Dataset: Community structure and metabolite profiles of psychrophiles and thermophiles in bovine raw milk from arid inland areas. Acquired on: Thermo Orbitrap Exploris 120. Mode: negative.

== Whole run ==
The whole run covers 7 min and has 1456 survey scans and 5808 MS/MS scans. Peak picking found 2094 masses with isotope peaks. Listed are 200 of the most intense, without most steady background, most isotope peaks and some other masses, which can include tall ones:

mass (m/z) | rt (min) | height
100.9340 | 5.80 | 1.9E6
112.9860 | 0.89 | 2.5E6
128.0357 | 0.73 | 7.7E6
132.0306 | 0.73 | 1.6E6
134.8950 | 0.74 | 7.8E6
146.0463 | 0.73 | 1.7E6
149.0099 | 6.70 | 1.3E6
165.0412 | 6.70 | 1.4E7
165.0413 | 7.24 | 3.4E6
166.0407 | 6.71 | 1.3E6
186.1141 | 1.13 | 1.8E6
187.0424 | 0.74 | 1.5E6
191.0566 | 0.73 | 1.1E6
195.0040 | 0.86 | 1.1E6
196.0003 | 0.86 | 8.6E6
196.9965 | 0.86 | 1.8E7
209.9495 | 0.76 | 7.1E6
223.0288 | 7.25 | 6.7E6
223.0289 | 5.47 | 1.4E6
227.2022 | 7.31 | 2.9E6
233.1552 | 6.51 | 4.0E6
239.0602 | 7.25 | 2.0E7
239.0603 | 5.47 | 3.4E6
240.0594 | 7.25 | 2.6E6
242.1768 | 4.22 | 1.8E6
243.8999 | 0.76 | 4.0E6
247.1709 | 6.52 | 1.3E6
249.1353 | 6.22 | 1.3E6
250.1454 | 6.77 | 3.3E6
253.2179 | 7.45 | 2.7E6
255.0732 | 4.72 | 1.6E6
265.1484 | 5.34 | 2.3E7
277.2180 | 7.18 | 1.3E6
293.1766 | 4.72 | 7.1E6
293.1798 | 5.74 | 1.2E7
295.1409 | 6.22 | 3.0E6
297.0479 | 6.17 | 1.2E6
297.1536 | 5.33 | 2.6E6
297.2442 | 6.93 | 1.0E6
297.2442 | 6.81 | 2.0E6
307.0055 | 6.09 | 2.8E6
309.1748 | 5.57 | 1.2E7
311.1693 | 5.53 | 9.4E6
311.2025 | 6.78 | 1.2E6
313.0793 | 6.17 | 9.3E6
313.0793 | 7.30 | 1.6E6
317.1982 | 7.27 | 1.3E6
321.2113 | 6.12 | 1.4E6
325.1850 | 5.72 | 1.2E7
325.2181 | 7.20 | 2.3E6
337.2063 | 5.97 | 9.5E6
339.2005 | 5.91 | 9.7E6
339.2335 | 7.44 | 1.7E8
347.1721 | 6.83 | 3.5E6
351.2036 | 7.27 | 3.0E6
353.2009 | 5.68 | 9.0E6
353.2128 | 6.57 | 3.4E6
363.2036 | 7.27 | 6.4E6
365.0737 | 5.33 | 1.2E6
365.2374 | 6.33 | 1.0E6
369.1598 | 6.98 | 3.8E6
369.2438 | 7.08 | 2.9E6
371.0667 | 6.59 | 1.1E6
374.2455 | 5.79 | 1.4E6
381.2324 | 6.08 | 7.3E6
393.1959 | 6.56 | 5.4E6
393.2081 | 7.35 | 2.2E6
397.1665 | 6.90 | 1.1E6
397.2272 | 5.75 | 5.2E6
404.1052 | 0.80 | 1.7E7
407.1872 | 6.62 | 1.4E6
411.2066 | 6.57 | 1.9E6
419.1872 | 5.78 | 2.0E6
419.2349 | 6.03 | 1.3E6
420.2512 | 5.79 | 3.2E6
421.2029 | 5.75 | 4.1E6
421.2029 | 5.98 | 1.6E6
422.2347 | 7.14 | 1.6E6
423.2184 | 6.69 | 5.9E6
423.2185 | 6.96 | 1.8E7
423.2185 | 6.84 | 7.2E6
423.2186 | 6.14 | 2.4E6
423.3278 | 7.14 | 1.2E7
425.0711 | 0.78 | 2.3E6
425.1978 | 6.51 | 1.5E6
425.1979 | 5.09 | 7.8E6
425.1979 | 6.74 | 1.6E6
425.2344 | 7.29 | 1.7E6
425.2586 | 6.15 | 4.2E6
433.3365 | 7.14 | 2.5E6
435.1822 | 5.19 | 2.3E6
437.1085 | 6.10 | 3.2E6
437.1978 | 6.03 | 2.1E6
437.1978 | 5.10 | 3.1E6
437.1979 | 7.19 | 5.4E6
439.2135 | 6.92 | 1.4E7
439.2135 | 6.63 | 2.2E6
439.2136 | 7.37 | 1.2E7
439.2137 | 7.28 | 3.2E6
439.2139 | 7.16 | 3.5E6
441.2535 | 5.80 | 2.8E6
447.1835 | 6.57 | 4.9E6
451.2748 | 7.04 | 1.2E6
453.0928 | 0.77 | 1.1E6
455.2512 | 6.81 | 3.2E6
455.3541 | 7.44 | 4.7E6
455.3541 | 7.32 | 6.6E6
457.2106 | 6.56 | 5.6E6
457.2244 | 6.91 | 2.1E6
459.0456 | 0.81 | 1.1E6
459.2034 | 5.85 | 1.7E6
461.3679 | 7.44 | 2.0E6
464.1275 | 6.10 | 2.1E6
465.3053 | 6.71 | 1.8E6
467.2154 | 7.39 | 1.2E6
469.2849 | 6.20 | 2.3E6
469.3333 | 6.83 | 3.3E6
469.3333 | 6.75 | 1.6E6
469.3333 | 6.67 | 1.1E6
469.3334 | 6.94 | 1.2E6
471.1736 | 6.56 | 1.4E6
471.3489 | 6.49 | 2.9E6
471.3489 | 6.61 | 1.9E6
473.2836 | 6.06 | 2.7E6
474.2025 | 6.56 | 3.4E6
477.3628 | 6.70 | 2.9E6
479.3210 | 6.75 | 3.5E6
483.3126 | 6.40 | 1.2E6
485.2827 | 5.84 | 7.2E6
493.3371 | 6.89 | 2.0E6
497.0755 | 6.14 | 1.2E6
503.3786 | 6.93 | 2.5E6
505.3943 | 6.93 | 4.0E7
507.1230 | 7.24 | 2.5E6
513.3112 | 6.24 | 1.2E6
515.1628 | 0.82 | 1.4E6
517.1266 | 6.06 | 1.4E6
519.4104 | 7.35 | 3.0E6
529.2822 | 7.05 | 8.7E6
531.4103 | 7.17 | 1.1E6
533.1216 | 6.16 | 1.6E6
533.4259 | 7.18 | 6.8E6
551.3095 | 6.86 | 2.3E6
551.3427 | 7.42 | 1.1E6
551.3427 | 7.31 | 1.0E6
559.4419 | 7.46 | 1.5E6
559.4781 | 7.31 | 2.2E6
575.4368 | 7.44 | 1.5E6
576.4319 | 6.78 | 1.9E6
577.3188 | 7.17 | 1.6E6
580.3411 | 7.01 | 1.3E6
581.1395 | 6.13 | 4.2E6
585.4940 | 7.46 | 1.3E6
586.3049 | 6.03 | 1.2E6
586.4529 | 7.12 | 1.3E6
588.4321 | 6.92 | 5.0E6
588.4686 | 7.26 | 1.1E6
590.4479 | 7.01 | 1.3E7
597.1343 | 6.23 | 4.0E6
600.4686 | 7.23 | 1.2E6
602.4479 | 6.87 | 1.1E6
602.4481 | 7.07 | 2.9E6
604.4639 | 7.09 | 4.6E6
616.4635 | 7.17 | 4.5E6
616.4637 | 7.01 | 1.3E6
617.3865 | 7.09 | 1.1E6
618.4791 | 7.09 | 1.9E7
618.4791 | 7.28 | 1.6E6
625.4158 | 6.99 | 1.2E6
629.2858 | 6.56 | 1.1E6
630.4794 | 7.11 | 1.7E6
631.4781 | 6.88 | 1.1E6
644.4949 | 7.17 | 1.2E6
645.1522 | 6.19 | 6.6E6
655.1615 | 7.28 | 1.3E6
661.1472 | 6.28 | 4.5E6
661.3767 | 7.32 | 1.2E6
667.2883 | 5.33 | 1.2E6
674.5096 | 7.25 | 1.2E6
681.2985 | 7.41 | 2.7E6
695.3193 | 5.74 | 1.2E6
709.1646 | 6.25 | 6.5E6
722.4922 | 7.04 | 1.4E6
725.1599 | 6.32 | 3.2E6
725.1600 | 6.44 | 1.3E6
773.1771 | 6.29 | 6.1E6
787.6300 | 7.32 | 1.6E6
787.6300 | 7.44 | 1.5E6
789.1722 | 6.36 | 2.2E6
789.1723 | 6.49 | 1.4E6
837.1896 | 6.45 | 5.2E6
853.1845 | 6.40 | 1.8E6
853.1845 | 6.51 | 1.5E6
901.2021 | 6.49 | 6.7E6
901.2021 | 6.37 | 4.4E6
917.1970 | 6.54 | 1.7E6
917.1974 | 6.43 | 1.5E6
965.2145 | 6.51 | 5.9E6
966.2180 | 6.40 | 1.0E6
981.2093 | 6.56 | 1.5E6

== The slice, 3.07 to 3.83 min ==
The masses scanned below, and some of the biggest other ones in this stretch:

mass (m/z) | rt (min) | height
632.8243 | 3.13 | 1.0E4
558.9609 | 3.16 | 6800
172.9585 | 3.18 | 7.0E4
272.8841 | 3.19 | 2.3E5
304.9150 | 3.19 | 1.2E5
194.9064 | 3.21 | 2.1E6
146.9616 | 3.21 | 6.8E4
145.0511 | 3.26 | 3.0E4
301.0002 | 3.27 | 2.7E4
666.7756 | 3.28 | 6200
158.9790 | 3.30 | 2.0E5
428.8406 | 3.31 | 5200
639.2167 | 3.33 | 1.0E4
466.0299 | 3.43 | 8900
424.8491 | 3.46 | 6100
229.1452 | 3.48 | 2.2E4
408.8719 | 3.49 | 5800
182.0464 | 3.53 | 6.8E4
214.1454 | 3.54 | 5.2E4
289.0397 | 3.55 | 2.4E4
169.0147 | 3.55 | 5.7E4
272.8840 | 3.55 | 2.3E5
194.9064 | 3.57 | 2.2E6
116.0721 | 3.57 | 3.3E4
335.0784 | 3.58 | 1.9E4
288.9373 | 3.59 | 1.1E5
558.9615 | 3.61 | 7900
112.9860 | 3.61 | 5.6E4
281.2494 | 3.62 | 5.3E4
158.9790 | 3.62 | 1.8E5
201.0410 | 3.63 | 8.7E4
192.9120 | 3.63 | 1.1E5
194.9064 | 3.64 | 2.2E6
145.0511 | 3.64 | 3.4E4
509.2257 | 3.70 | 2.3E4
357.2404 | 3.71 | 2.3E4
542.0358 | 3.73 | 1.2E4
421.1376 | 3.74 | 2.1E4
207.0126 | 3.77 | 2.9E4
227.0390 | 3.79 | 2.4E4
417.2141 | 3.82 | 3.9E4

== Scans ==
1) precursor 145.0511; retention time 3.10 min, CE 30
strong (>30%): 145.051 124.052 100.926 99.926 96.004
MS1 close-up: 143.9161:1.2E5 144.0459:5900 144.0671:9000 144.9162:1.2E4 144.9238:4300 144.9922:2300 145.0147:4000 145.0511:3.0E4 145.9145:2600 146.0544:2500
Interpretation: Composition C6H9O4-; not identified further. Much of the strong signal is not assigned to this ion.

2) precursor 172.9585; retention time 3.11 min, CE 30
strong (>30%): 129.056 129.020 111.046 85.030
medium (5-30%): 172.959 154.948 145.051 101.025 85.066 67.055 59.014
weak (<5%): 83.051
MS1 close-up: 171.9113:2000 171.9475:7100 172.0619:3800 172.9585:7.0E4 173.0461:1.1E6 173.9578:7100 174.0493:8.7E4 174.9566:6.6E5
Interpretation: No confident match or formula. The spectrum may be mixed.

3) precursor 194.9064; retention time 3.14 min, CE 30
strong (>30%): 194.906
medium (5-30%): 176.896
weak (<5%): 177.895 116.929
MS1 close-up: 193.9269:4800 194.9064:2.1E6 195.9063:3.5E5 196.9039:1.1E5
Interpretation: Reads as inorganic or metal-containing ion.

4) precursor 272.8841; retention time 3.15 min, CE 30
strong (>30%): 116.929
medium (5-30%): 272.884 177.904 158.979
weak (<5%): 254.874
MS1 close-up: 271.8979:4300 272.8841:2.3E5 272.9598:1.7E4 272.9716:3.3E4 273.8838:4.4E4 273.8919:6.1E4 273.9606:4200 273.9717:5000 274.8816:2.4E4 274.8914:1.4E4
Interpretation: Reads as inorganic or metal-containing ion.

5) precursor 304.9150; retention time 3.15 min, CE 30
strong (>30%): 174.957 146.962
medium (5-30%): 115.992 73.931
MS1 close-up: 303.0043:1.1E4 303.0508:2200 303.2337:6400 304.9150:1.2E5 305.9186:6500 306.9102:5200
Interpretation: Reads as inorganic or metal-containing ion. This scan alone may not settle the call.

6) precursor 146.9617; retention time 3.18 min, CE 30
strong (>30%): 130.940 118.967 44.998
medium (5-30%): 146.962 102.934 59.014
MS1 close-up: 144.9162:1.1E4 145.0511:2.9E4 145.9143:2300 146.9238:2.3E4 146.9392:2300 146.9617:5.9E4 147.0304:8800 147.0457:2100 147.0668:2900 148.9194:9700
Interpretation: Reads as inorganic or metal-containing ion. This scan alone may not settle the call.

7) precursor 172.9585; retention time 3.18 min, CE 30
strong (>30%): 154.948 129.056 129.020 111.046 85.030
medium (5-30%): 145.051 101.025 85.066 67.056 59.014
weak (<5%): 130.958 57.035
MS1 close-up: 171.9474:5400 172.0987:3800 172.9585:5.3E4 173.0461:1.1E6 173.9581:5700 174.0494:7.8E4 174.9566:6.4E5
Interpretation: Mass differences fit H2O to 154.948. The spectrum may be mixed.

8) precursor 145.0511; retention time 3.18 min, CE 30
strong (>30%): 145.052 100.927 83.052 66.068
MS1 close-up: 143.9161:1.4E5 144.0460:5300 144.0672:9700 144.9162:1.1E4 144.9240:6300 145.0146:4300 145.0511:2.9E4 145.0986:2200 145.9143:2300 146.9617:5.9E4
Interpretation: Composition C6H9O4-; not identified further. Much of the strong signal is not assigned to this ion.

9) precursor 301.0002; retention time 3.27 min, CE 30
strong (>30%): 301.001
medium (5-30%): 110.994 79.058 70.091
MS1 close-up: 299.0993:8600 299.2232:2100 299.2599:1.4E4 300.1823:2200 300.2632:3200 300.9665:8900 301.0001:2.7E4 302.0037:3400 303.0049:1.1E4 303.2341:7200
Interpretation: Ion formula probably C14H5O8-.

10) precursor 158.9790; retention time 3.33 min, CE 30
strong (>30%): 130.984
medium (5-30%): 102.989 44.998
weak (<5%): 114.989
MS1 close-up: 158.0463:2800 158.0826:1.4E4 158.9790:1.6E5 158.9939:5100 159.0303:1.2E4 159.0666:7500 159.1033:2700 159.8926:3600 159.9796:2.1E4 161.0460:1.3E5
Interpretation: Likely magnesium adduct ion: MgC3H3O6-.

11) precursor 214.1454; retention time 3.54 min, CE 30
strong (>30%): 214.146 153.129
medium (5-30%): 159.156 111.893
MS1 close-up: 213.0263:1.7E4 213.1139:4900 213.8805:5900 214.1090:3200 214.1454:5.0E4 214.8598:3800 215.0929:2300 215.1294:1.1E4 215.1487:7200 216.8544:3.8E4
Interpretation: Composition C11H20NO3-; not identified further.

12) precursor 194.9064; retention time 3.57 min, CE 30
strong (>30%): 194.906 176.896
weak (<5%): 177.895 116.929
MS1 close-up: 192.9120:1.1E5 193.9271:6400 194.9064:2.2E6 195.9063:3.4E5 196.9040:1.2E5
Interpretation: Reads as inorganic or metal-containing ion.

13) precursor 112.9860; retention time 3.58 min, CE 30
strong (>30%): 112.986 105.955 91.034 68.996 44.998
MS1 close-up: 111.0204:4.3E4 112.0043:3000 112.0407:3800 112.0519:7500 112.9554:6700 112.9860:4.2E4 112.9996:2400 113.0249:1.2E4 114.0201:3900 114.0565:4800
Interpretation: Ion C2F3O2-, likely [M-H]- of C2HF3O2; structure open. Much of the strong signal is not assigned to this ion.

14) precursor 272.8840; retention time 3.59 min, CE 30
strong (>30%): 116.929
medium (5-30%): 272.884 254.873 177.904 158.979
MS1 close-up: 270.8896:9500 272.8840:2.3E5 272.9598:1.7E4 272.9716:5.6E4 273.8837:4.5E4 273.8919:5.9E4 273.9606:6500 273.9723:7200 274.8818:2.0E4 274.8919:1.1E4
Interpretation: Reads as inorganic or metal-containing ion.

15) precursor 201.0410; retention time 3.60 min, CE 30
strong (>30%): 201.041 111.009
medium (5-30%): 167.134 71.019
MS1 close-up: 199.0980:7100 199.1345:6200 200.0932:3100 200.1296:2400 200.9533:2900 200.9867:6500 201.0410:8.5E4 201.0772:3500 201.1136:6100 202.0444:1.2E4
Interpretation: Ion C8H9O6-, likely [M-H]- of C8H10O6; structure open.
Ranked candidates for C8H10O6 [M-H]-: (2,2-dihydroxy-2-prop-2-enoyloxyethyl) prop-2-enoate, C=CC(=O)OCC(O)(O)OC(=O)C=C: 0.28; 3-[2-(2-oxo-1,3-dioxol-4-yl)ethoxy]propanoic acid, O=C(O)CCOCCc1coc(=O)o1: 0.09; 4-(1-carboxyethoxy)-2-methylidene-4-oxobutanoic acid, C=C(CC(=O)OC(C)C(=O)O)C(=O)O: 0.08; something else: 0.55
Fragment ions: m/z 111.009 C5H3O3-; m/z 201.041 precursor

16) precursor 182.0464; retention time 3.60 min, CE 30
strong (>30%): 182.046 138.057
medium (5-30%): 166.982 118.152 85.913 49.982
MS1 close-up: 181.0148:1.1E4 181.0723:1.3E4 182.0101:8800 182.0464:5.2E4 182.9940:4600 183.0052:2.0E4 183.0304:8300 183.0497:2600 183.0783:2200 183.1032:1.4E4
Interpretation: Ion C8H8NO4-, likely [M-H]- of C8H9NO4; structure open.

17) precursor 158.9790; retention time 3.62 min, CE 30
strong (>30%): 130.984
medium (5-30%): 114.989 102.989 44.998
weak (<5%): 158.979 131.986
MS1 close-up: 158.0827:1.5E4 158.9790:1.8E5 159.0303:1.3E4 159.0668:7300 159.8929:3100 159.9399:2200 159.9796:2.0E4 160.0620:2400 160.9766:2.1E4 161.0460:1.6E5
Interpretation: Likely magnesium adduct ion: MgC3H3O6-.

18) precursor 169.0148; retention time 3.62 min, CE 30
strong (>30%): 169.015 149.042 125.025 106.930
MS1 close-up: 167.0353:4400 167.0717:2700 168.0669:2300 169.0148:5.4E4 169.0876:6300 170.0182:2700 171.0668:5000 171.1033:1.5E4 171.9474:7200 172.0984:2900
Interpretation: Ion C7H5O5-, likely [M-H]- of C7H6O5; structure open.
Ranked candidates for C7H6O5 [M-H]-: Gallic acid, O=C(O)c1cc(O)c(O)c(O)c1: 0.37; Phloroglucinol carboxylic acid, O=C(O)c1c(O)cc(O)cc1O: 0.13; 5-hydroxy-2-methyl-4-oxopyran-3-carboxylic acid, Cc1occ(O)c(=O)c1C(=O)O: 0.04; something else: 0.46
Fragment ions: m/z 125.025 C6H5O3-; m/z 169.015 precursor

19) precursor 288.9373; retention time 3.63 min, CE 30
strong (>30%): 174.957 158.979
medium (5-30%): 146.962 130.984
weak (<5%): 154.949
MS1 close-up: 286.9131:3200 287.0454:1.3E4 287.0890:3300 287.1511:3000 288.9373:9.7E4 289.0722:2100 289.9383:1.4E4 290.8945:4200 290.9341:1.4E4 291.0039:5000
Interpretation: Reads as inorganic or metal-containing ion.

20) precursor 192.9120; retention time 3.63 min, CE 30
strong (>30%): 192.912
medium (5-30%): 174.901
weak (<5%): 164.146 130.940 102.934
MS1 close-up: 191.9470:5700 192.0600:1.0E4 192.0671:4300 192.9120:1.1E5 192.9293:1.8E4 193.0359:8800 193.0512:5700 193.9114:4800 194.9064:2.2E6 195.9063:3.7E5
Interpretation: Reads as inorganic or metal-containing ion.

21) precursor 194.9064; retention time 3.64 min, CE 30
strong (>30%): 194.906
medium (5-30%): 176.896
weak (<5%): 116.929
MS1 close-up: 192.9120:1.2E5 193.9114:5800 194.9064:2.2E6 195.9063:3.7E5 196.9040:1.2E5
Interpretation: Reads as inorganic or metal-containing ion.

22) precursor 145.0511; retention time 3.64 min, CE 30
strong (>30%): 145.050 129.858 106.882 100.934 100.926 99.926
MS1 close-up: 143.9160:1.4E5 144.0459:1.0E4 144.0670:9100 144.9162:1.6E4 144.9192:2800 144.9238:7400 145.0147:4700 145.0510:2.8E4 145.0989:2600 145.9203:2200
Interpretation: Composition C6H9O4-; not identified further. Much of the strong signal is not assigned to this ion. The spectrum may be mixed.

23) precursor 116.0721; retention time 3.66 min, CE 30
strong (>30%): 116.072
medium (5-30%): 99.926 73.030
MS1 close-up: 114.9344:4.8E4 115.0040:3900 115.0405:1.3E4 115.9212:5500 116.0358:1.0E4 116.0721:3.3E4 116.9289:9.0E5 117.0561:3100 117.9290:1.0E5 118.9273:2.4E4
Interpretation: Composition C5H10NO2-; not identified further. This scan alone may not settle the call.

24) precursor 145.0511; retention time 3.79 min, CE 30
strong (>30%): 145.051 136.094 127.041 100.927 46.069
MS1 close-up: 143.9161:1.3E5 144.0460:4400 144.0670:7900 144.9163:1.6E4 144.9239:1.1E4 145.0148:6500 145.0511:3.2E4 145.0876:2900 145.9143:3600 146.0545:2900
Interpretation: Composition C6H9O4-; not identified further. Much of the strong signal is not assigned to this ion. The spectrum may be mixed.

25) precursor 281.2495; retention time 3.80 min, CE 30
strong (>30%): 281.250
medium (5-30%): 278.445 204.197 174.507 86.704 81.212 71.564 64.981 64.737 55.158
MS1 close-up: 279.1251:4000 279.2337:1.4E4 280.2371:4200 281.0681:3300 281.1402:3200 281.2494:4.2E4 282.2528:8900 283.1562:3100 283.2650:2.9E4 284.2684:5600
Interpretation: Composition C18H33O2-; not identified further. This scan alone may not settle the call. Much of the strong signal is not assigned to this ion.

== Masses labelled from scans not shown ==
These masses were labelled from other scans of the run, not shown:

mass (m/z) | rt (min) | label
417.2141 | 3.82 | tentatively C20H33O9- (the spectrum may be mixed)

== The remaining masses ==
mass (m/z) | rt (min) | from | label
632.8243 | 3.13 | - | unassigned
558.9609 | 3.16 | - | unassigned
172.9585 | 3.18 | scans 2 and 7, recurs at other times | unassigned (perhaps background, or a peak's tail)
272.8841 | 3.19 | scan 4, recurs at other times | probably an inorganic or metal-containing ion (perhaps background, or a peak's tail)
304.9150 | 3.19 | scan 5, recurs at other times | probably an inorganic or metal-containing ion (perhaps background, or a peak's tail)
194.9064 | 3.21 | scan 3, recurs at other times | probably an inorganic or metal-containing ion (perhaps background, or a peak's tail)
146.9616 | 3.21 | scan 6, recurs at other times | probably an inorganic or metal-containing ion (perhaps background, or a peak's tail)
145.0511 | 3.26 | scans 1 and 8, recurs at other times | probably C6H9O4- (the spectrum may be mixed) (perhaps background, or a peak's tail)
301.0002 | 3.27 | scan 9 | tentatively C14H5O8-
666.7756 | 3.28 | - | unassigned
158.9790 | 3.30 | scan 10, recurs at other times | probably a magnesium adduct ion (perhaps background, or a peak's tail)
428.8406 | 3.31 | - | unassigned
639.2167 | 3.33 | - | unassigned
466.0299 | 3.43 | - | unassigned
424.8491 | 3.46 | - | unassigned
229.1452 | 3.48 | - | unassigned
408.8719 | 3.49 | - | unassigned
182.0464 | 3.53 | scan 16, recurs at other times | probably C8H9NO4 [M-H]- (perhaps background, or a peak's tail)
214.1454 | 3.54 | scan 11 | probably C11H20NO3-
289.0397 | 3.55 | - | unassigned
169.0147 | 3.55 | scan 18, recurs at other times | probably C7H6O5 [M-H]- (perhaps background, or a peak's tail)
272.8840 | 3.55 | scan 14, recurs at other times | probably an inorganic or metal-containing ion (perhaps background, or a peak's tail)
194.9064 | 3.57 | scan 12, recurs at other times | probably an inorganic or metal-containing ion (perhaps background, or a peak's tail)
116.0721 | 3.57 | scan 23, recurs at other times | probably C5H10NO2- (perhaps background, or a peak's tail)
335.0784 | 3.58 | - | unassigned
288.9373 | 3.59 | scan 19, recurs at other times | probably an inorganic or metal-containing ion (perhaps background, or a peak's tail)
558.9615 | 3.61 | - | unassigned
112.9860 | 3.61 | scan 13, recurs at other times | probably C2HF3O2 [M-H]- (the spectrum may be mixed) (perhaps background, or a peak's tail)
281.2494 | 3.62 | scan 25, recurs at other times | probably C18H33O2- (the spectrum may be mixed) (perhaps background, or a peak's tail)
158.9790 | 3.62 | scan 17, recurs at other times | probably a magnesium adduct ion (perhaps background, or a peak's tail)
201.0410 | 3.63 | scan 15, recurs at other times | probably C8H10O6 [M-H]- (perhaps background, or a peak's tail)
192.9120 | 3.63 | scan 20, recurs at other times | probably an inorganic or metal-containing ion (perhaps background, or a peak's tail)
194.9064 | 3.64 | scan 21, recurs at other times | probably an inorganic or metal-containing ion (perhaps background, or a peak's tail)
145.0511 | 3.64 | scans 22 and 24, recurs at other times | probably C6H9O4- (the spectrum may be mixed) (perhaps background, or a peak's tail)
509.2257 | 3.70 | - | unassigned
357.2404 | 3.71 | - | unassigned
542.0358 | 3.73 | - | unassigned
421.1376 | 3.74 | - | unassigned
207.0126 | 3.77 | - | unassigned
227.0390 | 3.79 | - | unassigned